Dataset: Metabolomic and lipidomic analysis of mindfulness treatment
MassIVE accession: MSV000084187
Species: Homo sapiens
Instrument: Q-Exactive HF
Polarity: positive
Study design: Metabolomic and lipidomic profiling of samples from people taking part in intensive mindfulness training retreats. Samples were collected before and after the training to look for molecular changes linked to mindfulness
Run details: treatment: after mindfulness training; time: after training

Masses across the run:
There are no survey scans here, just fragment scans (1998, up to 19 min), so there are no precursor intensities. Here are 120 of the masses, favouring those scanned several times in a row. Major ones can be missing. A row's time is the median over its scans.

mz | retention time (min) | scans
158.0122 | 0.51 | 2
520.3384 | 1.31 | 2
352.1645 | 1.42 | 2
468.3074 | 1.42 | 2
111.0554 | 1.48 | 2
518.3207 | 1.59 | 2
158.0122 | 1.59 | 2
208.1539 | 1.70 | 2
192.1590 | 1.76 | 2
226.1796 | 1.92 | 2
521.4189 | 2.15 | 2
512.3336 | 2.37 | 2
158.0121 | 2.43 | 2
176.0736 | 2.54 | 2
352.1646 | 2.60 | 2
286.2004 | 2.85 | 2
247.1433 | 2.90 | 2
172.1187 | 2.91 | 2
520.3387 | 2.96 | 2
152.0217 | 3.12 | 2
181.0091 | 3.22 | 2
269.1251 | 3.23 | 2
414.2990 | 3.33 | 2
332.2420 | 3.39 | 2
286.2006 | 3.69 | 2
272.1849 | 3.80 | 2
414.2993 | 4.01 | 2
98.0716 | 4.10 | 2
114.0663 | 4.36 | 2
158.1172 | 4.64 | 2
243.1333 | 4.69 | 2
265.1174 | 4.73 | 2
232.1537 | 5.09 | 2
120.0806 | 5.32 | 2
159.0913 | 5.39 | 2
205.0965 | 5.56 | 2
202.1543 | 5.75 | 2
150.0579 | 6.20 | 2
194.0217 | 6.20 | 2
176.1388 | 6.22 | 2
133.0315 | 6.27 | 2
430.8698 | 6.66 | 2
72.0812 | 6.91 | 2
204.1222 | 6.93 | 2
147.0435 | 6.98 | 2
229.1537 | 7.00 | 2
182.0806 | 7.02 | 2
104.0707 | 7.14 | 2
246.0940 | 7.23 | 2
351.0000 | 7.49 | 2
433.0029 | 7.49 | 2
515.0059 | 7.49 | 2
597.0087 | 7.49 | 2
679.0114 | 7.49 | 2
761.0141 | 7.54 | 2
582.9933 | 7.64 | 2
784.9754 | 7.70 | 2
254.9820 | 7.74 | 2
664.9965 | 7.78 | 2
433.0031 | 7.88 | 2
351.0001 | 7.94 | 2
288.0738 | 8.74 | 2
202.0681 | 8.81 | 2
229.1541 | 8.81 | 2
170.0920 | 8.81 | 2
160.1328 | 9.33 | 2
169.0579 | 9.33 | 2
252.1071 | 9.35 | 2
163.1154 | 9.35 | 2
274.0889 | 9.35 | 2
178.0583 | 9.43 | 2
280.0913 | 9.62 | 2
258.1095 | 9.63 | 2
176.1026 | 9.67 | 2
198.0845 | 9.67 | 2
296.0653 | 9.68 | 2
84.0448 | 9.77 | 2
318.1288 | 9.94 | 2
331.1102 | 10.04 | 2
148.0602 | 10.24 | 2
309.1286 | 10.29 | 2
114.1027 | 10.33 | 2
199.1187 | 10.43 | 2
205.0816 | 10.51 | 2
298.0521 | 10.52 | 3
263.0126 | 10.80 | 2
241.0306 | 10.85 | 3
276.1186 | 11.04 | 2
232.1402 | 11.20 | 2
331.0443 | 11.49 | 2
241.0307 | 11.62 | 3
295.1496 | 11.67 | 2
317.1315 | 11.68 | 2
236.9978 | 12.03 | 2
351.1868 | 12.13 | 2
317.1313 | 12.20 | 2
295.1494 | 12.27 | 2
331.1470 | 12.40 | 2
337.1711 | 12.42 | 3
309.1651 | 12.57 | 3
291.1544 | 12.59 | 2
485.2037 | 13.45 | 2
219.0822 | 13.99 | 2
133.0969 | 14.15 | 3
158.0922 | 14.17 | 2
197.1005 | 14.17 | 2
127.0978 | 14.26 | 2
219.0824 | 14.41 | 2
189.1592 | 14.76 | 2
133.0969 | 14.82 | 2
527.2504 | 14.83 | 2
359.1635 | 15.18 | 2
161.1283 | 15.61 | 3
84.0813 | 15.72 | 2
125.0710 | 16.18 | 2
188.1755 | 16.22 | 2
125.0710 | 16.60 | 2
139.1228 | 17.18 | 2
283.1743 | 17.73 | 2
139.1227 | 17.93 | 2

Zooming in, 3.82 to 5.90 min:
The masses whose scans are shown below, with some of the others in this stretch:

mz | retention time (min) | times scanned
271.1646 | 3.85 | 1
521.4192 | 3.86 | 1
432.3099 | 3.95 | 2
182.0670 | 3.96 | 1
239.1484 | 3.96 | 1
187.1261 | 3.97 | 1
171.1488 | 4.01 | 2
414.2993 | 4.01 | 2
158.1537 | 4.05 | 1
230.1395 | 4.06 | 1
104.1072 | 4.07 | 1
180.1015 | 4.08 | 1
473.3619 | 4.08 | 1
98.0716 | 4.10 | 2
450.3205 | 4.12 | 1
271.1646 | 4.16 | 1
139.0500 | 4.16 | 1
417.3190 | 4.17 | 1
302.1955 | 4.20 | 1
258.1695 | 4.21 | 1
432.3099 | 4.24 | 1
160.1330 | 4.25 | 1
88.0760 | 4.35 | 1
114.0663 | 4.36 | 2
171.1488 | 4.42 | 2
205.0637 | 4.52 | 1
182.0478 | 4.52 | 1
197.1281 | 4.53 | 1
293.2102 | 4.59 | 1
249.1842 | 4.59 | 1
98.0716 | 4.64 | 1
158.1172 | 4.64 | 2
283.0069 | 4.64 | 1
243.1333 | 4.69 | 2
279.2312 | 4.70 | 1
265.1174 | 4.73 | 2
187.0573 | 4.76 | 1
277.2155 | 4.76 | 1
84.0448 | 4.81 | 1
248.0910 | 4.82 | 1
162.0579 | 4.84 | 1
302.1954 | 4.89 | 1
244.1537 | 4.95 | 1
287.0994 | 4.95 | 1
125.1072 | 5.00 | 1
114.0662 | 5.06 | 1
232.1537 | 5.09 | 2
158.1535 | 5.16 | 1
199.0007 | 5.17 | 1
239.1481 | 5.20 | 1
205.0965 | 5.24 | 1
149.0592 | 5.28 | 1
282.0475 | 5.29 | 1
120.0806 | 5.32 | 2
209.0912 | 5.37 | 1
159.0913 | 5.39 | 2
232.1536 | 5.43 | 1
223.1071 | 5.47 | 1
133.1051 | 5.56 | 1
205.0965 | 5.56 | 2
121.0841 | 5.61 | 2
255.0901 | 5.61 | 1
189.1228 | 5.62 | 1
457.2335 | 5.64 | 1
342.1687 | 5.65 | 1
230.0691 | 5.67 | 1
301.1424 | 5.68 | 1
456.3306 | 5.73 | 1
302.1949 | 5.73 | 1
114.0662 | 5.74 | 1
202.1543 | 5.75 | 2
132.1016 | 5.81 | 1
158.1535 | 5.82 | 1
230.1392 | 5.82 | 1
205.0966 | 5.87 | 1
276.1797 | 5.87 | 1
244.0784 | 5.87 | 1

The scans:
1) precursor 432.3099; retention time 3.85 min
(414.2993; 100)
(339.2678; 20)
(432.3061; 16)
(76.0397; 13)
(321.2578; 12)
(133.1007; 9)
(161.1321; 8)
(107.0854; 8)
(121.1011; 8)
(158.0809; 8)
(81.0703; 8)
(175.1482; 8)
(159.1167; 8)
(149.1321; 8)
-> [M+H-H2O]+, C26H43NO5, CC(CCC(=O)NCC(=O)O)C1CCC2C3C(O)CC4CC(O)CCC4(C)C3CCC12C, Glycoursodeoxycholic acid [level 2].
Annotated peaks: 76.0397 C2H6NO2+; 81.0703 C6H9+; 107.0854 C8H11+; 121.1011 C9H13+; 133.1007 C10H13+; 149.1321 C11H17+; 158.0809 C7H12NO3+; 159.1167 C12H15+; 161.1321 C12H17+; 175.1482 C13H19+; 321.2578 C24H33+; 339.2678 C24H35O+ loss of C2H7NO3; 414.2993 C26H40NO3+ loss of H2O

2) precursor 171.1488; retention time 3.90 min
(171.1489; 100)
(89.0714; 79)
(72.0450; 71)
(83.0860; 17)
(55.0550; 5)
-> Ion C9H19N2O+, likely [M+H]+ of C9H18N2O; structure open. (p = 0.91).
Annotated peaks: 55.0550 C4H7+; 72.0450 C3H6NO+ loss of C6H13N; 83.0860 C6H11+ loss of C3H8N2O; 89.0714 C3H9N2O+ loss of C6H10; 171.1489 precursor
Structure candidates for C9H18N2O [M+H]+, most likely first: 3-Cyclohexyl-1,1-dimethylurea, CN(C)C(=O)NC1CCCCC1 0.28; not listed 0.72

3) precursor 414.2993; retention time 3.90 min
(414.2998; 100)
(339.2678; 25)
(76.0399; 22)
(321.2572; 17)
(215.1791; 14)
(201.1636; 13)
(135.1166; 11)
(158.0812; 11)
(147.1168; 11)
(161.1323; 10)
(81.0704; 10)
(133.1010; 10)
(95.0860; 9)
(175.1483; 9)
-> Comes out with scan 1, and together they fit one molecule, C26H43NO5, as [M+H-H2O]+ there and [M+H-2H2O]+ here. That would make the ion C26H40NO3+.
Annotated peaks: 76.0399 C2H6NO2+; 81.0704 C6H9+; 95.0860 C7H11+; 133.1010 C10H13+; 135.1166 C10H15+; 147.1168 C11H15+; 158.0812 C7H12NO3+; 161.1323 C12H17+; 175.1483 C13H19+; 201.1636 C15H21+; 215.1791 C16H23+; 321.2572 C24H33+ loss of C2H7NO3; 339.2678 C24H35O+ loss of C2H5NO2; 414.2998 precursor

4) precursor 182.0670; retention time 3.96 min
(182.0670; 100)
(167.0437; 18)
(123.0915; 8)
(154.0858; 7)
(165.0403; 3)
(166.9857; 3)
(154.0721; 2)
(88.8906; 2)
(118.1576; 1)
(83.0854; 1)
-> Ion C6H8N5O2+, likely [M+H]+ of C6H7N5O2; structure open. (p = 0.72).
Annotated peaks: 154.0721 C5H8N5O+ loss of CO; 165.0403 C6H5N4O2+ loss of NH3; 167.0437 C5H5N5O2+•; 182.0670 precursor
Structure candidates for C6H7N5O2 [M+H]+, most likely first: 6-(methylamino)-7,9-dihydro-3H-purine-2,8-dione, CNc1nc(=O)[nH]c2[nH]c(=O)[nH]c12 0.22; Cn1c(=O)[nH]c2c(N)[nH]c(=O)nc21 0.06; 4-amino-3-methoxy-1,5-dihydropyrazolo[3,4-d]pyrimidin-6-one, COc1n[nH]c2nc(=O)[nH]c(N)c12 0.06; not listed 0.66

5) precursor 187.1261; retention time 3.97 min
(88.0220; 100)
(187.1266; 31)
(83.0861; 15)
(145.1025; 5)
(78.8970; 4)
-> Ion C9H19N2S+, likely [M+H]+ of C9H18N2S; structure open. (p = 0.91).
Annotated peaks: 83.0861 C6H11+; 88.0220 C3H6NS+ loss of C6H13N; 187.1266 precursor
Structure candidates for C9H18N2S [M+H]+, most likely first: 3-cyclohexyl-1,1-dimethylthiourea, CN(C)C(=S)NC1CCCCC1 0.08; N,4-diethyl-4-methyl-1,3-thiazinan-2-imine, CCN=C1NC(C)(CC)CCS1 0.03; CSCC(N)=NC1CCCCC1 (in silico) 0.03; not listed 0.86

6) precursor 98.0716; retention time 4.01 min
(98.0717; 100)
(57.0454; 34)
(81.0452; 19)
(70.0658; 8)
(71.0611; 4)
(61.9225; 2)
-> The ion is C4H8N3+. (p = 0.99).
Annotated peaks: 57.0454 C2H5N2+ loss of C2H3N; 71.0611 C3H7N2+ loss of HCN; 81.0452 C4H5N2+ loss of NH3; 98.0717 precursor

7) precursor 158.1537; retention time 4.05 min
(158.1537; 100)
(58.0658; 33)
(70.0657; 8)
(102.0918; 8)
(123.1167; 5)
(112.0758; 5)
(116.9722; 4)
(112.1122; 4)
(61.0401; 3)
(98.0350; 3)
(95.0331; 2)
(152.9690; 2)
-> Tentatively 2,2,6,6-Tetramethyl-4-piperidinol, CC1(C)CC(O)CC(C)(C)N1 (C9H19NO, [M+H]+). (p = 0.66).
Annotated peaks: 58.0658 C3H8N+; 70.0657 C4H8N+ loss of C5H12O; 102.0918 C5H12NO+ loss of C4H8; 112.1122 C7H14N+ loss of C2H6O; 123.1167 C9H15+ loss of H2O + NH3; 158.1537 precursor
Structure candidates for C9H19NO [M+H]+, most likely first: 2,2,6,6-Tetramethyl-4-piperidinol, CC1(C)CC(O)CC(C)(C)N1 0.66; not listed 0.34

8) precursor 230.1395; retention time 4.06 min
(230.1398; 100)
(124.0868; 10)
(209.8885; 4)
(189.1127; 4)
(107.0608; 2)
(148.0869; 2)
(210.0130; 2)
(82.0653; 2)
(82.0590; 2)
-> The ion is C12H16N5+. (p = 0.94). Class: Diazines.
Annotated peaks: 82.0653 C5H8N+; 107.0608 C6H7N2+; 124.0868 C6H10N3+; 148.0869 C8H10N3+ loss of C4H6N2; 230.1398 precursor

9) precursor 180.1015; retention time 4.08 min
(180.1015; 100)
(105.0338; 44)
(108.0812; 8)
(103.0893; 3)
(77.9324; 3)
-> Ion C10H14NO2+, likely [M+H]+ of C10H13NO2; structure open. (p = 0.93). Class: Benzene and substituted derivatives.
Annotated peaks: 105.0338 C7H5O+ loss of C3H9NO; 108.0812 C7H10N+ loss of C3H4O2; 180.1015 precursor

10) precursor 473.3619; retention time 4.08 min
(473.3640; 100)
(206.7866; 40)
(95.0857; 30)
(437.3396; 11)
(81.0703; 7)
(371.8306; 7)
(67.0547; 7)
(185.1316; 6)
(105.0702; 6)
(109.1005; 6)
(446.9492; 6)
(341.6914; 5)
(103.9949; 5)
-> The ion is C30H49O4+.

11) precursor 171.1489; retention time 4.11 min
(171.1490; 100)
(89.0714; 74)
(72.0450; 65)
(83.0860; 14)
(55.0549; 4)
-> Ion C9H19N2O+, likely [M+H]+ of C9H18N2O; structure open. (p = 0.91).
Annotated peaks: 55.0549 C4H7+; 72.0450 C3H6NO+ loss of C6H13N; 83.0860 C6H11+ loss of C3H8N2O; 89.0714 C3H9N2O+ loss of C6H10; 171.1490 precursor
Structure candidates for C9H18N2O [M+H]+, most likely first: 3-Cyclohexyl-1,1-dimethylurea, CN(C)C(=O)NC1CCCCC1 0.28; not listed 0.72

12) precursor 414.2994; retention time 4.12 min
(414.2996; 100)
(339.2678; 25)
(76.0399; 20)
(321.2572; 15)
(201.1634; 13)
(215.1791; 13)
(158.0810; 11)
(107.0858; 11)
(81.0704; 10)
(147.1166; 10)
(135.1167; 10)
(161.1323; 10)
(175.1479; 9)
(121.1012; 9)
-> This mass peaks at the same time as that of scan 1, and together they fit one molecule, C26H43NO5, as [M+H-H2O]+ there and [M+H-2H2O]+ here. That would make the ion C26H40NO3+.
Annotated peaks: 76.0399 C2H6NO2+; 81.0704 C6H9+; 107.0858 C8H11+; 121.1012 C9H13+; 135.1167 C10H15+; 147.1166 C11H15+; 158.0810 C7H12NO3+; 161.1323 C12H17+; 175.1479 C13H19+; 201.1634 C15H21+; 215.1791 C16H23+; 321.2572 C24H33+ loss of C2H7NO3; 339.2678 C24H35O+ loss of C2H5NO2; 414.2996 precursor

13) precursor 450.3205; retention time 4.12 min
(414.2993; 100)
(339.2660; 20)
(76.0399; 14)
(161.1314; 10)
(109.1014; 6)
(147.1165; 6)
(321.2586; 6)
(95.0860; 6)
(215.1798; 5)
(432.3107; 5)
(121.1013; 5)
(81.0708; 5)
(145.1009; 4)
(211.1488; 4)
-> [M+H]+ of C26H43NO5: Glycoursodeoxycholic acid, CC(CCC(=O)NCC(=O)O)C1CCC2C3C(O)CC4CC(O)CCC4(C)C3CCC12C, or an isomer much like it. (p = 0.98). Class: Steroids and steroid derivatives.
Annotated peaks: 76.0399 C2H6NO2+; 81.0708 C6H9+; 95.0860 C7H11+; 109.1014 C8H13+; 121.1013 C9H13+; 145.1009 C11H13+; 147.1165 C11H15+; 211.1488 C16H19+; 215.1798 C16H23+; 321.2586 C24H33+; 414.2993 C26H40NO3+ loss of 2 H2O; 432.3107 C26H42NO4+ loss of H2O

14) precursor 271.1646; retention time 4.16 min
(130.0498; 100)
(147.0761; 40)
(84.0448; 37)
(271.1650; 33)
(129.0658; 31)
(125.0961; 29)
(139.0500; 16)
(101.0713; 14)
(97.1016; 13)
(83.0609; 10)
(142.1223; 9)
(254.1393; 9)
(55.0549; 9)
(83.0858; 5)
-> Ion C13H23N2O4+, likely [M+H]+ of C13H22N2O4; structure open. (p = 0.92).
Annotated peaks: 55.0549 C4H7+; 83.0609 C4H7N2+; 83.0858 C6H11+; 84.0448 C4H6NO+; 97.1016 C7H13+; 101.0713 C4H9N2O+; 125.0961 C8H13O+; 129.0658 C5H9N2O2+; 130.0498 C5H8NO3+; 139.0500 C6H7N2O2+; 142.1223 C8H16NO+; 147.0761 C5H11N2O3+; 254.1393 C13H20NO4+ loss of NH3; 271.1650 precursor

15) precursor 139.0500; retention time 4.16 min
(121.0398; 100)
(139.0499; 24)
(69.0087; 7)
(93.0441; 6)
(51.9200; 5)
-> Ion C6H7N2O2+, likely [M+H]+ of C6H6N2O2; structure open. (p = 0.93).
Annotated peaks: 69.0087 C2HN2O+ loss of C4H6O; 93.0441 C5H5N2+ loss of CH2O2; 121.0398 C6H5N2O+ loss of H2O; 139.0499 precursor
Structure candidates for C6H6N2O2 [M+H]+, most likely first: Urocanic acid, O=C(O)C=Cc1cnc[nH]1 0.44; 2-aminonicotinic acid, Nc1ncccc1C(=O)O 0.13; 4-aminonicotinic acid, Nc1ccncc1C(=O)O 0.06; not listed 0.37

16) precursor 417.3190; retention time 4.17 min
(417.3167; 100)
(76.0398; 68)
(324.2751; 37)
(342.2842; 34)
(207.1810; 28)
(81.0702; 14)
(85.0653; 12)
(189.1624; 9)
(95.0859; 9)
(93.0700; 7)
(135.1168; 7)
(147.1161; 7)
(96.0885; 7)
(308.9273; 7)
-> By mass alone: 135.1168 C10H15+, 95.0859 C7H11+, 93.0700 C7H9+, 85.0653 C5H9O+, 81.0702 C6H9+, 76.0398 C2H6NO2+.

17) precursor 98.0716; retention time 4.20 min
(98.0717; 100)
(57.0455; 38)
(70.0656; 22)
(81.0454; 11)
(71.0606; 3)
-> The ion is C4H8N3+. (p = 0.99).
Annotated peaks: 57.0455 C2H5N2+ loss of C2H3N; 71.0606 C3H7N2+ loss of HCN; 81.0454 C4H5N2+ loss of NH3; 98.0717 precursor

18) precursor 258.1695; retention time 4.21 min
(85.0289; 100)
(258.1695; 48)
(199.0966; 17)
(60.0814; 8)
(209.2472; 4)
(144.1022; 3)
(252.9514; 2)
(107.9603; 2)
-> Lipid: CAR 6:1 (C13H23NO4, [M+H]+).
Annotated peaks: 60.0814 C3H10N+; 85.0289 C4H5O2+; 199.0966 C10H15O4+ loss of C3H9N; 258.1695 precursor

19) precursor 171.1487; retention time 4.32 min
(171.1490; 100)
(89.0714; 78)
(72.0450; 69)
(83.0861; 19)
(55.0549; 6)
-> Ion C9H19N2O+, likely [M+H]+ of C9H18N2O; structure open. (p = 0.91).
Annotated peaks: 55.0549 C4H7+; 72.0450 C3H6NO+ loss of C6H13N; 83.0861 C6H11+ loss of C3H8N2O; 89.0714 C3H9N2O+ loss of C6H10; 171.1490 precursor
Structure candidates for C9H18N2O [M+H]+, most likely first: 3-Cyclohexyl-1,1-dimethylurea, CN(C)C(=O)NC1CCCCC1 0.28; not listed 0.72

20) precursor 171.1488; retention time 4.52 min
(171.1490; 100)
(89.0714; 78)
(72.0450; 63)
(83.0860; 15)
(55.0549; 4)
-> Ion C9H19N2O+, likely [M+H]+ of C9H18N2O; structure open. (p = 0.91).
Annotated peaks: 55.0549 C4H7+; 72.0450 C3H6NO+ loss of C6H13N; 83.0860 C6H11+ loss of C3H8N2O; 89.0714 C3H9N2O+ loss of C6H10; 171.1490 precursor
Structure candidates for C9H18N2O [M+H]+, most likely first: 3-Cyclohexyl-1,1-dimethylurea, CN(C)C(=O)NC1CCCCC1 0.28; not listed 0.72

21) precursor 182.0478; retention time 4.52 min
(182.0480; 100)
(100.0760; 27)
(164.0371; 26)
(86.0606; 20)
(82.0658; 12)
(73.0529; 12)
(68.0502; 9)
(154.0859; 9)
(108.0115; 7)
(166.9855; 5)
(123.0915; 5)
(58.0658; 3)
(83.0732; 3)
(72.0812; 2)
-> Likely 2-(2-oxopropylamino)ethanesulfonic acid, CC(=O)CNCCS(=O)(=O)O (C5H11NO4S, [M+H]+). (p = 0.76). Class: Organic sulfonic acids and derivatives.
Annotated peaks: 58.0658 C3H8N+; 68.0502 C4H6N+; 72.0812 C4H10N+; 82.0658 C5H8N+; 86.0606 C4H8NO+ loss of CH4O3S; 100.0760 C5H10NO+ loss of H2O3S; 108.0115 C2H6NO2S+ loss of C3H6O2; 164.0371 C5H10NO3S+ loss of H2O; 182.0480 precursor
Structure candidates for C5H11NO4S [M+H]+, most likely first: 2-(2-oxopropylamino)ethanesulfonic acid, CC(=O)CNCCS(=O)(=O)O 0.76; not listed 0.24

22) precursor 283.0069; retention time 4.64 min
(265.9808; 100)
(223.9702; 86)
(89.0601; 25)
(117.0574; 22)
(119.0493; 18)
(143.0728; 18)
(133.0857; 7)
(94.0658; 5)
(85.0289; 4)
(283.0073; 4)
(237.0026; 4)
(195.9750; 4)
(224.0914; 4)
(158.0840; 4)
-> Tentatively 5-Bromo-tryptophan, NC(Cc1c[nH]c2ccc(Br)cc12)C(=O)O or a related isomer (C11H11BrN2O2, [M+H]+). (p = 0.51). Class: Indoles and derivatives.
Annotated peaks: 85.0289 C4H5O2+; 94.0658 C6H8N+; 117.0574 C8H7N+•; 119.0493 C8H7O+; 143.0728 C10H9N+•; 223.9702 C9H7BrNO+ loss of C2H5NO; 237.0026 C10H10BrN2+ loss of CH2O2; 265.9808 C11H9BrNO2+ loss of NH3; 283.0073 precursor
Structure candidates for C11H11BrN2O2 [M+H]+, most likely first: 5-Bromo-tryptophan, NC(Cc1c[nH]c2ccc(Br)cc12)C(=O)O 0.22; 2-amino-3-(6-bromo-1H-indol-3-yl)propanoic acid, NC(Cc1c[nH]c2cc(Br)ccc12)C(=O)O 0.18; not listed 0.60

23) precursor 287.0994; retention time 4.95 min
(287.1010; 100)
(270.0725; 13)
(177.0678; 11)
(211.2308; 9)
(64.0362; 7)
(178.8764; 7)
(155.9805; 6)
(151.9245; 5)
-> The ion is C13H16N2NaO4+. This scan alone may not settle the call.

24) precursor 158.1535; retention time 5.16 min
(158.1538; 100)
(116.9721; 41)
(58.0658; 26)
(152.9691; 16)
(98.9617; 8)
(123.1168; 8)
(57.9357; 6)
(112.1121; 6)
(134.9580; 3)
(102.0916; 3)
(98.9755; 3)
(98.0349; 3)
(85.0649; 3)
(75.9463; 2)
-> The ion is C9H20NO+.

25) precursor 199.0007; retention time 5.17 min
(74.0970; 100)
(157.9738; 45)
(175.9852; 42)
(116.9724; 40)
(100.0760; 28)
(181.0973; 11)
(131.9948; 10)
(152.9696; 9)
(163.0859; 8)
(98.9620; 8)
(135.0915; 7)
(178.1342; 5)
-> Reads as inorganic or metal-containing ion. (p = 0.80)

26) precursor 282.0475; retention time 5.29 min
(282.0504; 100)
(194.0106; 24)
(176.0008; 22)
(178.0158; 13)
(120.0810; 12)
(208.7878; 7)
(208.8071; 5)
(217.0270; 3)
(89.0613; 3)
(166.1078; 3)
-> Not annotated.

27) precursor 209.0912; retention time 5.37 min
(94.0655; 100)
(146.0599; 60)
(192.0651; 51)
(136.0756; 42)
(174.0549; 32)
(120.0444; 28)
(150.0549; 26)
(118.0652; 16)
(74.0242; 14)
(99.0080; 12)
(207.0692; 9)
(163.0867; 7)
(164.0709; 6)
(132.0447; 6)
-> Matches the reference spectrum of Kynurenine. Formula C10H12N2O3, ion [M+H]+, structure Nc1ccccc1C(=O)CC(N)C(=O)O. Belongs to Organooxygen compounds.
Annotated peaks: 74.0242 C2H4NO2+; 94.0655 C6H8N+; 99.0080 C4H3O3+; 118.0652 C8H8N+ loss of C2H5NO3; 120.0444 C7H6NO+ loss of C3H7NO2; 132.0447 C8H6NO+ loss of C2H7NO2; 136.0756 C8H10NO+ loss of C2H3NO2; 146.0599 C9H8NO+ loss of CH5NO2; 150.0549 C8H8NO2+ loss of C2H5NO; 163.0867 C9H11N2O+ loss of CH2O2; 164.0709 C9H10NO2+ loss of CH3NO; 174.0549 C10H8NO2+ loss of H2O + NH3; 192.0651 C10H10NO3+ loss of NH3

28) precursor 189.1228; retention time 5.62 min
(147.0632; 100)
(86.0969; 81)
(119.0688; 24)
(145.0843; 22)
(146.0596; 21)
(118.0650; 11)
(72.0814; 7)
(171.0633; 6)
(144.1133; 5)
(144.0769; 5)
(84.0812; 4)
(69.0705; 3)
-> The ion is C8H17N2O3+.

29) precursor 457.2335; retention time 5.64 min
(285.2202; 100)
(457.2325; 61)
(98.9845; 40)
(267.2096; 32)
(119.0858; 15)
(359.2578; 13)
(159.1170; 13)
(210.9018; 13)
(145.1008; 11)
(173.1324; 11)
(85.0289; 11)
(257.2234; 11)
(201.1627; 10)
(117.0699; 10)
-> Losses from the precursor: H3PO4 to 359.2578. By mass alone: 173.1324 C13H17+, 159.1170 C12H15+, 145.1008 C11H13+, 119.0858 C9H11+, 117.0699 C9H9+, 85.0289 C4H5O2+.

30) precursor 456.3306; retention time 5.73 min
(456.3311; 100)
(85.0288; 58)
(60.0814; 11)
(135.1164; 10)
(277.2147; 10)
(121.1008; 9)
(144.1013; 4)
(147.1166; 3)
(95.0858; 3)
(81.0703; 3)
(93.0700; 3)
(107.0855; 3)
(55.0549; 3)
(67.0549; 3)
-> acylcarnitine; CAR 18:2;O2; C25H45NO6; [M+H]+.
Annotated peaks: 55.0549 C4H7+; 60.0814 C3H10N+; 67.0549 C5H7+; 81.0703 C6H9+; 85.0288 C4H5O2+; 93.0700 C7H9+; 95.0858 C7H11+; 107.0855 C8H11+; 121.1008 C9H13+; 135.1164 C10H15+; 144.1013 C7H14NO2+; 147.1166 C11H15+; 456.3311 precursor

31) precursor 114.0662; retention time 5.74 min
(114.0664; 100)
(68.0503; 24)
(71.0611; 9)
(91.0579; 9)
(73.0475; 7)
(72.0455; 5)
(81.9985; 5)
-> Losses from the precursor: HNCO to 71.0611. By mass alone: 71.0611 C3H7N2+.

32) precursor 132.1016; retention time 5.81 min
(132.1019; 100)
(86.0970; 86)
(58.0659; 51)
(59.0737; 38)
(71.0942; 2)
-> The ion is C6H14NO2+. (p = 1.00).
Annotated peaks: 58.0659 C3H8N+ loss of C3H6O2; 86.0970 C5H12N+ loss of CH2O2; 132.1019 precursor
Structure candidates for C6H13NO2 [M+H]+, most likely first: Alanine betaine, CC(C(=O)[O-])[N+](C)(C)C 0.27; not listed 0.73

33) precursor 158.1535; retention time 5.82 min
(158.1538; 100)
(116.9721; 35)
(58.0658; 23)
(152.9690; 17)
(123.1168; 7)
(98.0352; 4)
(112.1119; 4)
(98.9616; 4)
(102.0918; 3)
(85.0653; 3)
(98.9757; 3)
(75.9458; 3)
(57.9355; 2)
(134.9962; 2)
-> The ion is C9H20NO+.

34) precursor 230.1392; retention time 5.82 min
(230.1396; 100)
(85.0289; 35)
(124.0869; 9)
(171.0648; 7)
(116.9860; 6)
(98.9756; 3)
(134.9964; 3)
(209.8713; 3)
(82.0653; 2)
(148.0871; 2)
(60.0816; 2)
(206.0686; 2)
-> [M+H]+ of CAR 4:1, C11H19NO4 (rule-based lipid annotation).
Annotated peaks: 60.0816 C3H10N+; 82.0653 C5H8N+; 85.0289 C4H5O2+; 171.0648 C8H11O4+ loss of C3H9N; 230.1396 precursor

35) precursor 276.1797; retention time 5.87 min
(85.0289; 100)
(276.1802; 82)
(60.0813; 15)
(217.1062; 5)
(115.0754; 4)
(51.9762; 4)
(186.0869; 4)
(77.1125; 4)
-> Fragments are those of a acylcarnitine. Mass fits CAR 6:0;O, C13H25NO5, as [M+H]+.
Annotated peaks: 60.0813 C3H10N+; 85.0289 C4H5O2+; 115.0754 C6H11O2+; 276.1802 precursor

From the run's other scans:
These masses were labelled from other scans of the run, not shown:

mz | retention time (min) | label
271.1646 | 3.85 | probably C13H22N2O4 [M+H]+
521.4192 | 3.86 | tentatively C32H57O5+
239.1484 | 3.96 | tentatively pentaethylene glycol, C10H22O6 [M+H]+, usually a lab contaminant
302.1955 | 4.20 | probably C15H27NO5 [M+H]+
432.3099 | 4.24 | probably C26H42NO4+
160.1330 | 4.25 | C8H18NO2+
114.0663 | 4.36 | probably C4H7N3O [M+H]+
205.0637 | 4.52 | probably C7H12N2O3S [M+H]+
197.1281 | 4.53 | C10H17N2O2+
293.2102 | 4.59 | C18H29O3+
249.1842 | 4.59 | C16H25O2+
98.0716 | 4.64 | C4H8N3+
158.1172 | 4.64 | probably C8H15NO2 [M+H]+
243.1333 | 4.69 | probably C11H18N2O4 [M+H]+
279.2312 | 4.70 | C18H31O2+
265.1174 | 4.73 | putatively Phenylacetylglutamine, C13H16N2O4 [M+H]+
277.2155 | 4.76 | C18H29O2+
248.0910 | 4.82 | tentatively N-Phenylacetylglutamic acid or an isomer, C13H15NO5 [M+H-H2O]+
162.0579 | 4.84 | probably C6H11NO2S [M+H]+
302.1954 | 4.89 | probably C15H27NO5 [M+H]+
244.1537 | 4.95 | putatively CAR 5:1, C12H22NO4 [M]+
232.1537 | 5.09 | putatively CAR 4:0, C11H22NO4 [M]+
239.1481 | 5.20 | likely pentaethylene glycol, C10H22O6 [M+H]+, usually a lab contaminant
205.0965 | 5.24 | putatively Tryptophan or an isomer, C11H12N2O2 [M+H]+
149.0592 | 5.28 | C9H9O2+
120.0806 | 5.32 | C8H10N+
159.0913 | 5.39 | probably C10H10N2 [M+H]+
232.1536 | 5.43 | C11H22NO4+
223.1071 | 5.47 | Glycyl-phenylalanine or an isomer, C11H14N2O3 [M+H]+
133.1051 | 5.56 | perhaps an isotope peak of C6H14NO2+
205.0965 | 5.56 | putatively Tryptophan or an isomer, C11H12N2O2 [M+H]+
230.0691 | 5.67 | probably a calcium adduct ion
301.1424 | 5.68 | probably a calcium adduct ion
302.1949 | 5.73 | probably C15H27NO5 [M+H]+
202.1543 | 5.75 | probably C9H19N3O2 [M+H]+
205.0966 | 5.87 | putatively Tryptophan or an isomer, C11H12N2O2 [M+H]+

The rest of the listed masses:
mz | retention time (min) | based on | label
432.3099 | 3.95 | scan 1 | putatively Glycoursodeoxycholic acid, C26H43NO5 [M+H-H2O]+
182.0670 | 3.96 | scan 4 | probably C6H7N5O2 [M+H]+
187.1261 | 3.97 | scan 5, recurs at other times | probably C9H18N2S [M+H]+ (perhaps background, or a peak's tail)
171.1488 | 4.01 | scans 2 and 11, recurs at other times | probably C9H18N2O [M+H]+ (perhaps background, or a peak's tail)
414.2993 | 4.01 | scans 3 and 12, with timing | probably [M+H-2H2O]+ of the molecule that gives 432.3099 (putatively Glycoursodeoxycholic acid)
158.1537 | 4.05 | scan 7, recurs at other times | tentatively 2,2,6,6-Tetramethyl-4-piperidinol, C9H19NO [M+H]+, usually a lab contaminant (perhaps background, or a peak's tail)
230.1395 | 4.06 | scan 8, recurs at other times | C12H16N5+ (perhaps background, or a peak's tail)
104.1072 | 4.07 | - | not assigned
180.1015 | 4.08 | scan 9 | probably C10H13NO2 [M+H]+
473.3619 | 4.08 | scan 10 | probably C30H49O4+
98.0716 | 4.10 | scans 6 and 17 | C4H8N3+
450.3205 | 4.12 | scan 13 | Glycoursodeoxycholic acid or an isomer, C26H43NO5 [M+H]+
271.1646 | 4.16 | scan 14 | probably C13H22N2O4 [M+H]+
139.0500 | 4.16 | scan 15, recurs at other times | probably C6H6N2O2 [M+H]+ (perhaps background, or a peak's tail)
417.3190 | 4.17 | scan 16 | not assigned
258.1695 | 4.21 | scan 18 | CAR 6:1, C13H23NO4 [M+H]+
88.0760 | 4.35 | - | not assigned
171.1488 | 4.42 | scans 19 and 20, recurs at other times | probably C9H18N2O [M+H]+ (perhaps background, or a peak's tail)
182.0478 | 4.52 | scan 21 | likely 2-(2-oxopropylamino)ethanesulfonic acid, C5H11NO4S [M+H]+
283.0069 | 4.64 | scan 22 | tentatively 5-Bromo-tryptophan or an isomer, C11H11BrN2O2 [M+H]+
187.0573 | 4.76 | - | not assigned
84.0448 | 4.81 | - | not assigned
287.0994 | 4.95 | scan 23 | probably C13H16N2NaO4+
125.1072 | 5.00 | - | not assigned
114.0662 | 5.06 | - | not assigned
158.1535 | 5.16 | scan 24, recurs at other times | probably C9H20NO+ (perhaps background, or a peak's tail)
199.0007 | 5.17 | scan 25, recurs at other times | probably an inorganic or metal-containing ion (perhaps background, or a peak's tail)
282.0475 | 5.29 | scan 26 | not assigned
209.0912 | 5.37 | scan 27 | putatively Kynurenine, C10H12N2O3 [M+H]+
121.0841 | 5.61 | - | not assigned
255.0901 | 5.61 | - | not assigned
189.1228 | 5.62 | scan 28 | probably C8H17N2O3+
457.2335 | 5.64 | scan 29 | not assigned
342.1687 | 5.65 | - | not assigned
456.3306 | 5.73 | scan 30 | CAR 18:2;O2, C25H45NO6 [M+H]+
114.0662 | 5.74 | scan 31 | not assigned
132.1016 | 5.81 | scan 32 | C6H14NO2+
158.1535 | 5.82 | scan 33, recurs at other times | probably C9H20NO+ (perhaps background, or a peak's tail)
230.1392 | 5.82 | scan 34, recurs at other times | CAR 4:1, C11H19NO4 [M+H]+ (perhaps background, or a peak's tail)
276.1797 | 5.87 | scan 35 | CAR 6:0;O, C13H25NO5 [M+H]+
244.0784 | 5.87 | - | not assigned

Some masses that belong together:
- At 3.95 min, 2 masses probably come from one molecule, putatively Glycoursodeoxycholic acid (C26H43NO5): 432.3099 [M+H-H2O]+ and 414.2993 [M+H-2H2O]+.